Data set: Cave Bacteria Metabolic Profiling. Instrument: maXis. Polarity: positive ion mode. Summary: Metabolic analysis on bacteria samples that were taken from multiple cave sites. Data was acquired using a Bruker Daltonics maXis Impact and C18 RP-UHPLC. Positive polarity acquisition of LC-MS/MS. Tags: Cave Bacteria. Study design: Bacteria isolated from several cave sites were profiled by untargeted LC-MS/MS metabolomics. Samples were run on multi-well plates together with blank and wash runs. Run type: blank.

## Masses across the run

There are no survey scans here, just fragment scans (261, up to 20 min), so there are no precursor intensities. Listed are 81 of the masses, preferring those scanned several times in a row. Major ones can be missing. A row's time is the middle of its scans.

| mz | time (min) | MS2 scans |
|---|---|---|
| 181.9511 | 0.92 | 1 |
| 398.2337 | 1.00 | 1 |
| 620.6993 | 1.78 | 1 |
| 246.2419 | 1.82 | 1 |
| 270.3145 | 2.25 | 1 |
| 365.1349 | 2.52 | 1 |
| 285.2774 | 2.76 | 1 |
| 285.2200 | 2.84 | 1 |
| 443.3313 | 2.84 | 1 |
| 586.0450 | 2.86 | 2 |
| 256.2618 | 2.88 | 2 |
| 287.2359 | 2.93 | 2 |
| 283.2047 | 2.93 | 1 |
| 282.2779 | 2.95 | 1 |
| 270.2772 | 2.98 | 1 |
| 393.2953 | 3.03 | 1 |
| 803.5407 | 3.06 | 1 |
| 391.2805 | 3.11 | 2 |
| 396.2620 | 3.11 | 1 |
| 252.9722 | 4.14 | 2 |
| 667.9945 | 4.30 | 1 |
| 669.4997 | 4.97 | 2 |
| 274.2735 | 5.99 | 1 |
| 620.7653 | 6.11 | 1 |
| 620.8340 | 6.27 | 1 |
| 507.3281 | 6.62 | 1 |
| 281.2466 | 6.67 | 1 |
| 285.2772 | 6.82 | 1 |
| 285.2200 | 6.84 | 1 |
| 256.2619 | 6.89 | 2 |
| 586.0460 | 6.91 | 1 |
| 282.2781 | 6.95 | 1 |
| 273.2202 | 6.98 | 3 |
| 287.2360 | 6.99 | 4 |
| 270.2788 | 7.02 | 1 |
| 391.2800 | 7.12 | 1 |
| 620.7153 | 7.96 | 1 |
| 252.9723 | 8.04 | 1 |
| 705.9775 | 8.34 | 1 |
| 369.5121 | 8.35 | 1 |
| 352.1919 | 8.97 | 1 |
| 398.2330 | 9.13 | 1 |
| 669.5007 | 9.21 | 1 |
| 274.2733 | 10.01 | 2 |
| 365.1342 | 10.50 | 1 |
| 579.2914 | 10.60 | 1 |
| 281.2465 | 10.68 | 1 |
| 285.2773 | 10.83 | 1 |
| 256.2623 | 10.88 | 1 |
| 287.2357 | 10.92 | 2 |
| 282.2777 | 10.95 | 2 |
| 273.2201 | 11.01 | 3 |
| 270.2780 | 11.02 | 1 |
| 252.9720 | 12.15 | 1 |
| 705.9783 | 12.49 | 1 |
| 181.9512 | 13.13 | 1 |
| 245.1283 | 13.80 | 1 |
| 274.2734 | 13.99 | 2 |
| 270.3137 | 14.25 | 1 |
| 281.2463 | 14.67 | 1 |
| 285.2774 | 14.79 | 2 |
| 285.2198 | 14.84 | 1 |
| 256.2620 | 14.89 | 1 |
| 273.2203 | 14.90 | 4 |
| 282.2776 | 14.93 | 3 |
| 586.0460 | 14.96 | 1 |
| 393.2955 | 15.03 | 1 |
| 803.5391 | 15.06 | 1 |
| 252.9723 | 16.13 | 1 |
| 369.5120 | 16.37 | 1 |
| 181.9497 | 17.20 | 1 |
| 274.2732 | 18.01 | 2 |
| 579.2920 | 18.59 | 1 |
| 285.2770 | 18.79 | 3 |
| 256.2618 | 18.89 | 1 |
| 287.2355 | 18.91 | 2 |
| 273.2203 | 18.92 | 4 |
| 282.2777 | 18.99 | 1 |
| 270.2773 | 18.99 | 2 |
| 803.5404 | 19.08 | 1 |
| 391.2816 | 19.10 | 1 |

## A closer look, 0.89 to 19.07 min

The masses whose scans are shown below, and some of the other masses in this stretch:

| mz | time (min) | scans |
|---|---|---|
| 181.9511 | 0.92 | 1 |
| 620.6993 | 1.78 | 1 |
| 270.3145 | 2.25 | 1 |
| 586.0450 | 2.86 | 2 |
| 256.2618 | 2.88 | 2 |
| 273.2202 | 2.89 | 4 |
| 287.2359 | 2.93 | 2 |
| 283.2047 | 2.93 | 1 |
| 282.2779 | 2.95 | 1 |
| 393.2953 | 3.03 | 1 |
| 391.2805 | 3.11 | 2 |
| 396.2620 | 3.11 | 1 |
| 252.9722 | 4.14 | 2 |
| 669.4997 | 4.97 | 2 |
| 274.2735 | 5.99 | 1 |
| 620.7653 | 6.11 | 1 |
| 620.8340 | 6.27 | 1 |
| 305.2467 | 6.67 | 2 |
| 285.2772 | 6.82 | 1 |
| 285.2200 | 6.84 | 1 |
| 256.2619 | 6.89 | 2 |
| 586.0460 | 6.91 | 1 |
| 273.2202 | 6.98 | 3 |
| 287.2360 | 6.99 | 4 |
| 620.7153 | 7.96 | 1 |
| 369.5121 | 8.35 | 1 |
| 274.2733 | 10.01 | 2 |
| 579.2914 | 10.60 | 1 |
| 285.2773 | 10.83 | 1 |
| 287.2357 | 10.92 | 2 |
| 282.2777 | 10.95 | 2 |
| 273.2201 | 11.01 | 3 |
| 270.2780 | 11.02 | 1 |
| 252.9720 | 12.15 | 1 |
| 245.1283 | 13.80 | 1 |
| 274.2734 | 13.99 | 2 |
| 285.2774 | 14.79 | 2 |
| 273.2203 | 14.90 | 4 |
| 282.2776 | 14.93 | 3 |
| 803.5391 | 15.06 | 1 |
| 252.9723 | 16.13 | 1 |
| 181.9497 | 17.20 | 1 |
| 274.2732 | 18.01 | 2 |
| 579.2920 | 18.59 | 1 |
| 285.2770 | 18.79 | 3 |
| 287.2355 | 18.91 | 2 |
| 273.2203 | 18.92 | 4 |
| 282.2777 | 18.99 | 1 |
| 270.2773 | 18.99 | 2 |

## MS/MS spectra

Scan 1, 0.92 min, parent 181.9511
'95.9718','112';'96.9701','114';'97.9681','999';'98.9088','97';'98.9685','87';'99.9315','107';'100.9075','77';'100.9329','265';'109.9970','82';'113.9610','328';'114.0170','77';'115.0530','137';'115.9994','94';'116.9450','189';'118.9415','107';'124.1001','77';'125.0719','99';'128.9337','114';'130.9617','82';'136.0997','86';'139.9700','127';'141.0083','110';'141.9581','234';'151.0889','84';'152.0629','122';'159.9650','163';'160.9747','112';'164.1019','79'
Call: Likely inorganic or metal-containing ion. This scan alone may not settle the call. Confidence 0.78.

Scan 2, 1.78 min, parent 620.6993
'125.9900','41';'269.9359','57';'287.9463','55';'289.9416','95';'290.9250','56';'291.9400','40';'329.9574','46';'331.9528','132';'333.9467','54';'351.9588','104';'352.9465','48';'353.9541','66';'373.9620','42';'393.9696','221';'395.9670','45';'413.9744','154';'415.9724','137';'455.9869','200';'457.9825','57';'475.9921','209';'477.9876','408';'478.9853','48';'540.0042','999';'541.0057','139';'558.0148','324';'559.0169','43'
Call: Likely inorganic or metal-containing ion. Confidence 0.80.

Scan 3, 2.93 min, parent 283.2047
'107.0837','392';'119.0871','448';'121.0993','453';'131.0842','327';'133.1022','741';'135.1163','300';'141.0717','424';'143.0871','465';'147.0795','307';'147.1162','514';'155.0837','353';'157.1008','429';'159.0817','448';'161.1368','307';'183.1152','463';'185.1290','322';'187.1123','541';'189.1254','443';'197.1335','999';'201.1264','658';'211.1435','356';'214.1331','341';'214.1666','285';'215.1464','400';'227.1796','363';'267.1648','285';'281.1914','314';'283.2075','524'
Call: Tentative composition C20H27O+. Confidence 0.58.
Peaks:
- 107.0837 C8H11+
- 119.0871 C9H11+
- 131.0842 C10H11+
- 133.1022 C10H13+
- 135.1163 C10H15+
- 141.0717 C11H9+
- 143.0871 C11H11+
- 147.0795 C10H11O+
- 147.1162 C11H15+
- 157.1008 C12H13+
- 159.0817 C11H11O+
- 183.1152 C14H15+
- 187.1123 C13H15O+ (C7H12 lost)
- 189.1254 C13H17O+ (C7H10 lost)
- 197.1335 C15H17+ (C5H10O lost)
- 201.1264 C14H17O+ (C6H10 lost)
- 227.1796 C17H23+ (C3H4O lost)
- 283.2075 C20H27O+ precursor

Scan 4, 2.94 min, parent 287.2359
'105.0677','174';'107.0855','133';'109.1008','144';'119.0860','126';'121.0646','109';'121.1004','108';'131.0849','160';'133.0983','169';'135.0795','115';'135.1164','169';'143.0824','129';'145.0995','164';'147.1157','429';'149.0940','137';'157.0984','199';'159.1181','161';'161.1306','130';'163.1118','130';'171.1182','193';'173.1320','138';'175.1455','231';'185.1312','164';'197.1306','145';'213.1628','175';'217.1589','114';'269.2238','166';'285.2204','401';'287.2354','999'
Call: Ion formula C20H31O+; adduct and structure open. Confidence 1.00.
Peaks:
- 107.0855 C8H11+
- 109.1008 C8H13+
- 119.0860 C9H11+
- 121.0646 C8H9O+
- 121.1004 C9H13+
- 131.0849 C10H11+
- 135.0795 C9H11O+
- 135.1164 C10H15+
- 145.0995 C11H13+
- 147.1157 C11H15+
- 159.1181 C12H15+
- 163.1118 C11H15O+
- 171.1182 C13H15+
- 173.1320 C13H17+
- 185.1312 C14H17+
- 213.1628 C16H21+ (C4H10O lost)
- 217.1589 C15H21O+ (C5H10 lost)
- 269.2238 C20H29+ (H2O lost)
- 287.2354 C20H31O+ precursor

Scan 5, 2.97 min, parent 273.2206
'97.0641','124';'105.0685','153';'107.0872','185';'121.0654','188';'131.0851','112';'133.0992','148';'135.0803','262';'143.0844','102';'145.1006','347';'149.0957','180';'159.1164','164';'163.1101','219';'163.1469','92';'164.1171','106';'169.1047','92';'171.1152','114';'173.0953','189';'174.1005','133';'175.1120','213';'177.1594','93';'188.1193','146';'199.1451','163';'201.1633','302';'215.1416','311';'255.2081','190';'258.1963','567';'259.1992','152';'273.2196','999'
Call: Ion formula C19H29O+; adduct and structure open. Confidence 0.99.
Peaks:
- 97.0641 C6H9O+
- 105.0685 C8H9+
- 107.0872 C8H11+
- 121.0654 C8H9O+
- 131.0851 C10H11+
- 135.0803 C9H11O+
- 143.0844 C11H11+
- 145.1006 C11H13+
- 149.0957 C10H13O+
- 159.1164 C12H15+
- 163.1101 C11H15O+
- 163.1469 C12H19+
- 171.1152 C13H15+
- 173.0953 C12H13O+
- 175.1120 C12H15O+ (C7H14 lost)
- 201.1633 C15H21+ (C4H8O lost)
- 215.1416 C15H19O+ (C4H10 lost)
- 255.2081 C19H27+ (H2O lost)
- 273.2196 C19H29O+ precursor

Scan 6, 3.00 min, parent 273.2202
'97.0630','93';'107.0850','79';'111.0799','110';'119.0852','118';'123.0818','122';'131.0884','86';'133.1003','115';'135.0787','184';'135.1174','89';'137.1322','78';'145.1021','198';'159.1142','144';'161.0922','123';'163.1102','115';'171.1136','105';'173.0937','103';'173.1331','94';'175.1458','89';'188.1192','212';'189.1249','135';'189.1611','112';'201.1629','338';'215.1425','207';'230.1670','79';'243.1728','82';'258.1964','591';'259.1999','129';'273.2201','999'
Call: Ion formula C19H29O+; adduct and structure open. Confidence 0.99.
Peaks:
- 97.0630 C6H9O+
- 107.0850 C8H11+
- 111.0799 C7H11O+
- 119.0852 C9H11+
- 123.0818 C8H11O+
- 133.1003 C10H13+
- 135.0787 C9H11O+
- 135.1174 C10H15+
- 137.1322 C10H17+
- 145.1021 C11H13+
- 163.1102 C11H15O+
- 173.1331 C13H17+
- 201.1629 C15H21+ (C4H8O lost)
- 215.1425 C15H19O+ (C4H10 lost)
- 243.1728 C17H23O+ (C2H6 lost)
- 273.2201 C19H29O+ precursor

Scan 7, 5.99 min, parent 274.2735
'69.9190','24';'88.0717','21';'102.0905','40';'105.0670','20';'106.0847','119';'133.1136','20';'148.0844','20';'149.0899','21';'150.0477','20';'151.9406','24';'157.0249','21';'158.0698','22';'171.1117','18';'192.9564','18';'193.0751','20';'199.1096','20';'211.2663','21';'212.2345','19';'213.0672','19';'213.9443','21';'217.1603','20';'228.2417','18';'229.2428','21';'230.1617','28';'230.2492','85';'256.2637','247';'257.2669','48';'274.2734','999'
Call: Ion formula C16H36NO2+; adduct and structure open. Confidence 0.93.
Peaks:
- 102.0905 C5H12NO+
- 106.0847 C4H12NO2+
- 230.2492 C14H32NO+ (C2H4O lost)
- 256.2637 C16H34NO+ (H2O lost)
- 274.2734 C16H36NO2+ precursor
Chance of each structure:
- Palmitic acid, CCCCCCCCCCCCCCCC(=O)O as [M+NH4]+, p=21%
- Lauryldiethanolamine, CCCCCCCCCCCCN(CCO)CCO as [M+H]+, p=9%
- something else, p=70%

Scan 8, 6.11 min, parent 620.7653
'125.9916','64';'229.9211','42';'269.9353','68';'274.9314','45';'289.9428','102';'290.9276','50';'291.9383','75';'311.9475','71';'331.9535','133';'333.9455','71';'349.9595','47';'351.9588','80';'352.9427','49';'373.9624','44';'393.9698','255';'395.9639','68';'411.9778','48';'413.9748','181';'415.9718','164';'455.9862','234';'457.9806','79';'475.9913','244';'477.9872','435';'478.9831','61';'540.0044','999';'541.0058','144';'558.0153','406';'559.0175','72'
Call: Likely inorganic or metal-containing ion. Confidence 0.80.

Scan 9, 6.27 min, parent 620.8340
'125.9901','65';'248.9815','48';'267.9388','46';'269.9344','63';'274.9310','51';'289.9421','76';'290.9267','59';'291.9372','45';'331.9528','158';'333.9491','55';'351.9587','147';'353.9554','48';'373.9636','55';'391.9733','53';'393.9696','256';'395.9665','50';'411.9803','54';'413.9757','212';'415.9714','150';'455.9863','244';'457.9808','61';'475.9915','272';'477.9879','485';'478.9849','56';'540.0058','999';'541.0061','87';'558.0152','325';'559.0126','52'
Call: Likely inorganic or metal-containing ion. Confidence 0.80.

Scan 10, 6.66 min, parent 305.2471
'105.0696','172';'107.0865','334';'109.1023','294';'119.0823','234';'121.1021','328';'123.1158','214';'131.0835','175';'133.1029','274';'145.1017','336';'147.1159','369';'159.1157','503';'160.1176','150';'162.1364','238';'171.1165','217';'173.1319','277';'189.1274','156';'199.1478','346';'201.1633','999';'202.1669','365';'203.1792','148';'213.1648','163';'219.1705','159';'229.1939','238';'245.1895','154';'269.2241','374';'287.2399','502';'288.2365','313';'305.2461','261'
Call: Ion formula C20H33O2+; adduct and structure open. Confidence 1.00.
Peaks:
- 105.0696 C8H9+
- 107.0865 C8H11+
- 109.1023 C8H13+
- 121.1021 C9H13+
- 123.1158 C9H15+
- 133.1029 C10H13+
- 145.1017 C11H13+
- 147.1159 C11H15+
- 159.1157 C12H15+
- 173.1319 C13H17+
- 189.1274 C13H17O+
- 201.1633 C15H21+
- 203.1792 C15H23+
- 229.1939 C17H25+ (C3H8O2 lost)
- 245.1895 C17H25O+ (C3H8O lost)
- 269.2241 C20H29+ (2 H2O lost)
- 287.2399 C20H31O+ (H2O lost)
- 305.2461 C20H33O2+ precursor

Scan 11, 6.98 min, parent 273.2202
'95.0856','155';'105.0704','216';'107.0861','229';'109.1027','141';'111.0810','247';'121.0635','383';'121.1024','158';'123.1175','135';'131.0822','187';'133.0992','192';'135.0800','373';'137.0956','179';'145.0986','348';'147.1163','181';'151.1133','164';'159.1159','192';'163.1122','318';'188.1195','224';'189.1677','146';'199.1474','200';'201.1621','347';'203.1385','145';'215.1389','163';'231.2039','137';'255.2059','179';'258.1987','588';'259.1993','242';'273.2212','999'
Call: Ion formula C19H29O+; adduct and structure open. Confidence 0.99.
Peaks:
- 95.0856 C7H11+
- 105.0704 C8H9+
- 107.0861 C8H11+
- 109.1027 C8H13+
- 111.0810 C7H11O+
- 121.0635 C8H9O+
- 121.1024 C9H13+
- 123.1175 C9H15+
- 135.0800 C9H11O+
- 137.0956 C9H13O+
- 147.1163 C11H15+
- 151.1133 C10H15O+
- 159.1159 C12H15+
- 163.1122 C11H15O+
- 199.1474 C15H19+ (C4H10O lost)
- 201.1621 C15H21+ (C4H8O lost)
- 273.2212 C19H29O+ precursor

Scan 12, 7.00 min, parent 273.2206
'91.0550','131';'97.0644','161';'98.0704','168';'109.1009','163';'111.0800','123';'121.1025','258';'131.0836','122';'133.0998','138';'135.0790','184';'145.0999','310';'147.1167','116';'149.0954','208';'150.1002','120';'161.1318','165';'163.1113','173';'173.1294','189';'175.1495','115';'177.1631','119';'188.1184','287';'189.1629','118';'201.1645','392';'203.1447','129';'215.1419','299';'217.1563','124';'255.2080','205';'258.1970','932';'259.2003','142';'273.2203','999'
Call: Ion formula C19H29O+; adduct and structure open. Confidence 0.99.
Peaks:
- 91.0550 C7H7+
- 97.0644 C6H9O+
- 109.1009 C8H13+
- 111.0800 C7H11O+
- 121.1025 C9H13+
- 133.0998 C10H13+
- 135.0790 C9H11O+
- 145.0999 C11H13+
- 147.1167 C11H15+
- 149.0954 C10H13O+
- 161.1318 C12H17+
- 163.1113 C11H15O+
- 175.1495 C13H19+ (C6H10O lost)
- 177.1631 C13H21+ (C6H8O lost)
- 189.1629 C14H21+ (C5H8O lost)
- 201.1645 C15H21+ (C4H8O lost)
- 203.1447 C14H19O+ (C5H10 lost)
- 215.1419 C15H19O+ (C4H10 lost)
- 217.1563 C15H21O+ (C4H8 lost)
- 255.2080 C19H27+ (H2O lost)
- 273.2203 C19H29O+ precursor

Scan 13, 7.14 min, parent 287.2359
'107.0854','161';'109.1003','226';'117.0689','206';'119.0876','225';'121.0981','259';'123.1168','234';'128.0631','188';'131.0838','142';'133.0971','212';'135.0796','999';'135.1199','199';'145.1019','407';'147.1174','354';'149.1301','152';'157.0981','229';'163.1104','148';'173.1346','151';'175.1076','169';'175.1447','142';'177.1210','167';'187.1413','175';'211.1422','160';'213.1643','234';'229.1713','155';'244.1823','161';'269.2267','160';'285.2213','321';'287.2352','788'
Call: Ion formula C20H31O+; adduct and structure open. Confidence 0.94.
Peaks:
- 107.0854 C8H11+
- 109.1003 C8H13+
- 117.0689 C9H9+
- 123.1168 C9H15+
- 131.0838 C10H11+
- 135.0796 C9H11O+
- 145.1019 C11H13+
- 147.1174 C11H15+
- 163.1104 C11H15O+
- 173.1346 C13H17+
- 213.1643 C16H21+ (C4H10O lost)
- 269.2267 C20H29+ (H2O lost)
- 287.2352 C20H31O+ precursor

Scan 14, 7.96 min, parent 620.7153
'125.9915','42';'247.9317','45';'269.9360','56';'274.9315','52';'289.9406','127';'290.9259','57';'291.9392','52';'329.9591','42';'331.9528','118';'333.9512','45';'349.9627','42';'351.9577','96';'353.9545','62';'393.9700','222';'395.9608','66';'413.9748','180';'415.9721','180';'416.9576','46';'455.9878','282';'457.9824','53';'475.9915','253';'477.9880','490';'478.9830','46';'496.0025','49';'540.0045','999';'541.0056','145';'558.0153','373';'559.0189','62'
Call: Likely inorganic or metal-containing ion. Confidence 0.80.

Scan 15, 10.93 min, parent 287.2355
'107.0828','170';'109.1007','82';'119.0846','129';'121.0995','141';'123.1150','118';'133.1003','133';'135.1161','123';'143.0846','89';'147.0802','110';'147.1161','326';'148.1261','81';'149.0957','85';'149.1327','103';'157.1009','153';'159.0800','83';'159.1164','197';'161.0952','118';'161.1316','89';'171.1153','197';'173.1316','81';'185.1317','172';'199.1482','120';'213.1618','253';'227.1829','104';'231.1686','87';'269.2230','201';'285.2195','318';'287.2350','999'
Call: Ion formula C20H31O+; adduct and structure open. Confidence 1.00.
Peaks:
- 109.1007 C8H13+
- 119.0846 C9H11+
- 121.0995 C9H13+
- 133.1003 C10H13+
- 135.1161 C10H15+
- 143.0846 C11H11+
- 147.0802 C10H11O+
- 147.1161 C11H15+
- 149.0957 C10H13O+
- 149.1327 C11H17+
- 157.1009 C12H13+
- 159.0800 C11H11O+
- 159.1164 C12H15+
- 161.0952 C11H13O+
- 161.1316 C12H17+
- 171.1153 C13H15+
- 173.1316 C13H17+
- 185.1317 C14H17+
- 199.1482 C15H19+ (C5H12O lost)
- 213.1618 C16H21+ (C4H10O lost)
- 287.2350 C20H31O+ precursor

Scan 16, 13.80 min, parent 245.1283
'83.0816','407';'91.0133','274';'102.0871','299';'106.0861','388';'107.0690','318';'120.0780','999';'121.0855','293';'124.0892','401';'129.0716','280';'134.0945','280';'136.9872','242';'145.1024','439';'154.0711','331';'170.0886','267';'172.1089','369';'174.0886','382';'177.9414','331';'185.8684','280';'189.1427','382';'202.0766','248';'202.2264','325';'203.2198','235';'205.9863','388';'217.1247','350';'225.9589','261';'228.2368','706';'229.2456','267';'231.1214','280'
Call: Tentative composition C14H17N2O2+. Much of the strong signal is not assigned to this ion.

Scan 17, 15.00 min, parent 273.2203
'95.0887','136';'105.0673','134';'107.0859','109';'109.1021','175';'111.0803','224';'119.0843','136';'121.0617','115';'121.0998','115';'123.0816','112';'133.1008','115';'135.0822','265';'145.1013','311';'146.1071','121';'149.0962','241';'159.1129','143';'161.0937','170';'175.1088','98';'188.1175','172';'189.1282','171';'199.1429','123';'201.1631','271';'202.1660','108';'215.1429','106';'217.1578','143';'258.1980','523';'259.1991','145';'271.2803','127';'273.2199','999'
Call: Ion formula C19H29O+; adduct and structure open. Confidence 0.99.
Peaks:
- 107.0859 C8H11+
- 109.1021 C8H13+
- 111.0803 C7H11O+
- 119.0843 C9H11+
- 121.0998 C9H13+
- 123.0816 C8H11O+
- 133.1008 C10H13+
- 135.0822 C9H11O+
- 145.1013 C11H13+
- 149.0962 C10H13O+
- 189.1282 C13H17O+ (C6H12 lost)
- 201.1631 C15H21+ (C4H8O lost)
- 215.1429 C15H19O+ (C4H10 lost)
- 217.1578 C15H21O+ (C4H8 lost)
- 273.2199 C19H29O+ precursor

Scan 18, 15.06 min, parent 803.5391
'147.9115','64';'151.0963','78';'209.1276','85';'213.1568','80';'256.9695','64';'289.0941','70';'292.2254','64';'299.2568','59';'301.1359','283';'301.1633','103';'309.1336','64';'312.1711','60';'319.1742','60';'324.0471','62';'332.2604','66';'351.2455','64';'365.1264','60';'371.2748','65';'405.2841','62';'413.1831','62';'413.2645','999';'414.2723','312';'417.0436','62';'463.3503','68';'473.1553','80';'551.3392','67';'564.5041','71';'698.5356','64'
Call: Tentative composition C48H76NaO8+. Confidence 0.60.
Peaks:
- 151.0963 C6H15O4+
- 289.0941 C12H17O8+
- 299.2568 C18H35O3+
- 405.2841 C21H41O7+
- 463.3503 C30H48NaO2+

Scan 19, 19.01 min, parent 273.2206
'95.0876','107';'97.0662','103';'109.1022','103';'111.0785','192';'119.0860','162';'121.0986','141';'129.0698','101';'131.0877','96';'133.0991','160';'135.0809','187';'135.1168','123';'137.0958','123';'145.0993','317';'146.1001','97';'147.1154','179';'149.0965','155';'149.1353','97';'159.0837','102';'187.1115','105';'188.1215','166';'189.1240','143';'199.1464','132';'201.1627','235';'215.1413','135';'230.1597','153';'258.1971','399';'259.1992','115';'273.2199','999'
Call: Ion formula C19H29O+; adduct and structure open. Confidence 0.97.
Peaks:
- 97.0662 C6H9O+
- 109.1022 C8H13+
- 119.0860 C9H11+
- 129.0698 C10H9+
- 135.0809 C9H11O+
- 135.1168 C10H15+
- 137.0958 C9H13O+
- 147.1154 C11H15+
- 149.0965 C10H13O+
- 187.1115 C13H15O+ (C6H14 lost)
- 199.1464 C15H19+ (C4H10O lost)
- 201.1627 C15H21+ (C4H8O lost)
- 215.1413 C15H19O+ (C4H10 lost)
- 273.2199 C19H29O+ precursor

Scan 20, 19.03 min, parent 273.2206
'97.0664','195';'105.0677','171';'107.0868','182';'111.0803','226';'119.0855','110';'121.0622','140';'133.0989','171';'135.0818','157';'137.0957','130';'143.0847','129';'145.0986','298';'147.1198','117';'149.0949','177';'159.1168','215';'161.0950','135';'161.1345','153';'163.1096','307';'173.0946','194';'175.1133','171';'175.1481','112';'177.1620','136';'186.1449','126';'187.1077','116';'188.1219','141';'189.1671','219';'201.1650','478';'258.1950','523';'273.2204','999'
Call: Ion formula C19H29O+; adduct and structure open. Confidence 0.99.
Peaks:
- 97.0664 C6H9O+
- 107.0868 C8H11+
- 111.0803 C7H11O+
- 119.0855 C9H11+
- 135.0818 C9H11O+
- 137.0957 C9H13O+
- 143.0847 C11H11+
- 149.0949 C10H13O+
- 159.1168 C12H15+
- 161.0950 C11H13O+
- 161.1345 C12H17+
- 173.0946 C12H13O+
- 175.1133 C12H15O+ (C7H14 lost)
- 175.1481 C13H19+ (C6H10O lost)
- 177.1620 C13H21+ (C6H8O lost)
- 201.1650 C15H21+ (C4H8O lost)
- 273.2204 C19H29O+ precursor

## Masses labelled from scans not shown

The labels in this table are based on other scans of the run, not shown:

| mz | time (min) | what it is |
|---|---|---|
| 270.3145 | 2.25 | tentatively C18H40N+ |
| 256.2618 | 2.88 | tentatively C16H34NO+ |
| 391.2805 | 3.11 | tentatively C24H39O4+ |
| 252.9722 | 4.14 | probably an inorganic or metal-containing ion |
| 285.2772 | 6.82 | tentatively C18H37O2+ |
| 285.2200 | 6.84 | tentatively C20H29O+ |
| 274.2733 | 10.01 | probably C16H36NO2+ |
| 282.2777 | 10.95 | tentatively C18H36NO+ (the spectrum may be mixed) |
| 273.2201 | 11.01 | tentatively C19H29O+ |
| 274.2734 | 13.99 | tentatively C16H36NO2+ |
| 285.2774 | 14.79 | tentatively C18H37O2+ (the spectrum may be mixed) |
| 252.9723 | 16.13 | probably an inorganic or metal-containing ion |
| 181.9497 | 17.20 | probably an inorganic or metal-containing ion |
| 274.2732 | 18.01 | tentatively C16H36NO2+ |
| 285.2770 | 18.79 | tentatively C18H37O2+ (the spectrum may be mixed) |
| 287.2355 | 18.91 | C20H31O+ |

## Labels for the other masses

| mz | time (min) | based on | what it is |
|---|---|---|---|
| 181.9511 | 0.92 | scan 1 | probably an inorganic or metal-containing ion |
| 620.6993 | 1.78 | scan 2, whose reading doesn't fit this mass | unknown |
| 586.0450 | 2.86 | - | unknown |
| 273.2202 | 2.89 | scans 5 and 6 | C19H29O+ |
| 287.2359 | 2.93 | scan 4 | C20H31O+ |
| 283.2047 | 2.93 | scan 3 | tentatively C20H27O+ |
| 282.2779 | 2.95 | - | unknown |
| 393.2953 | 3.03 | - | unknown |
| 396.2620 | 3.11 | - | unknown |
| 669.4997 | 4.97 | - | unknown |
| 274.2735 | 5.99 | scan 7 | C16H36NO2+ |
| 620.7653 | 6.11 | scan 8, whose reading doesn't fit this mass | unknown |
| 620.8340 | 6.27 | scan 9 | probably an inorganic or metal-containing ion |
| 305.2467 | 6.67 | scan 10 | C20H33O2+ |
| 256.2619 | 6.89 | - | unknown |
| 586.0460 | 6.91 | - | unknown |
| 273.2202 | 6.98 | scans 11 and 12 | C19H29O+ |
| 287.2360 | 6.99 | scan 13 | C20H31O+ |
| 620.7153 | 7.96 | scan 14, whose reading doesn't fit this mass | unknown |
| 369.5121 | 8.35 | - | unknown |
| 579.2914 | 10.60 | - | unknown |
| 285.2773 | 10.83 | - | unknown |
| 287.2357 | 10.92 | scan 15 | C20H31O+ |
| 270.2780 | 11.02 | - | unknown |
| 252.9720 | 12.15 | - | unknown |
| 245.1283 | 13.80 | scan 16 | tentatively C14H17N2O2+ (the spectrum may be mixed) |
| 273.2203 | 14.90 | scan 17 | C19H29O+ |
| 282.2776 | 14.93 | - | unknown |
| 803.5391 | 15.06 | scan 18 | tentatively C48H76NaO8+ |
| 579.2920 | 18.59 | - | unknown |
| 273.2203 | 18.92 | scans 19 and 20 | C19H29O+ |
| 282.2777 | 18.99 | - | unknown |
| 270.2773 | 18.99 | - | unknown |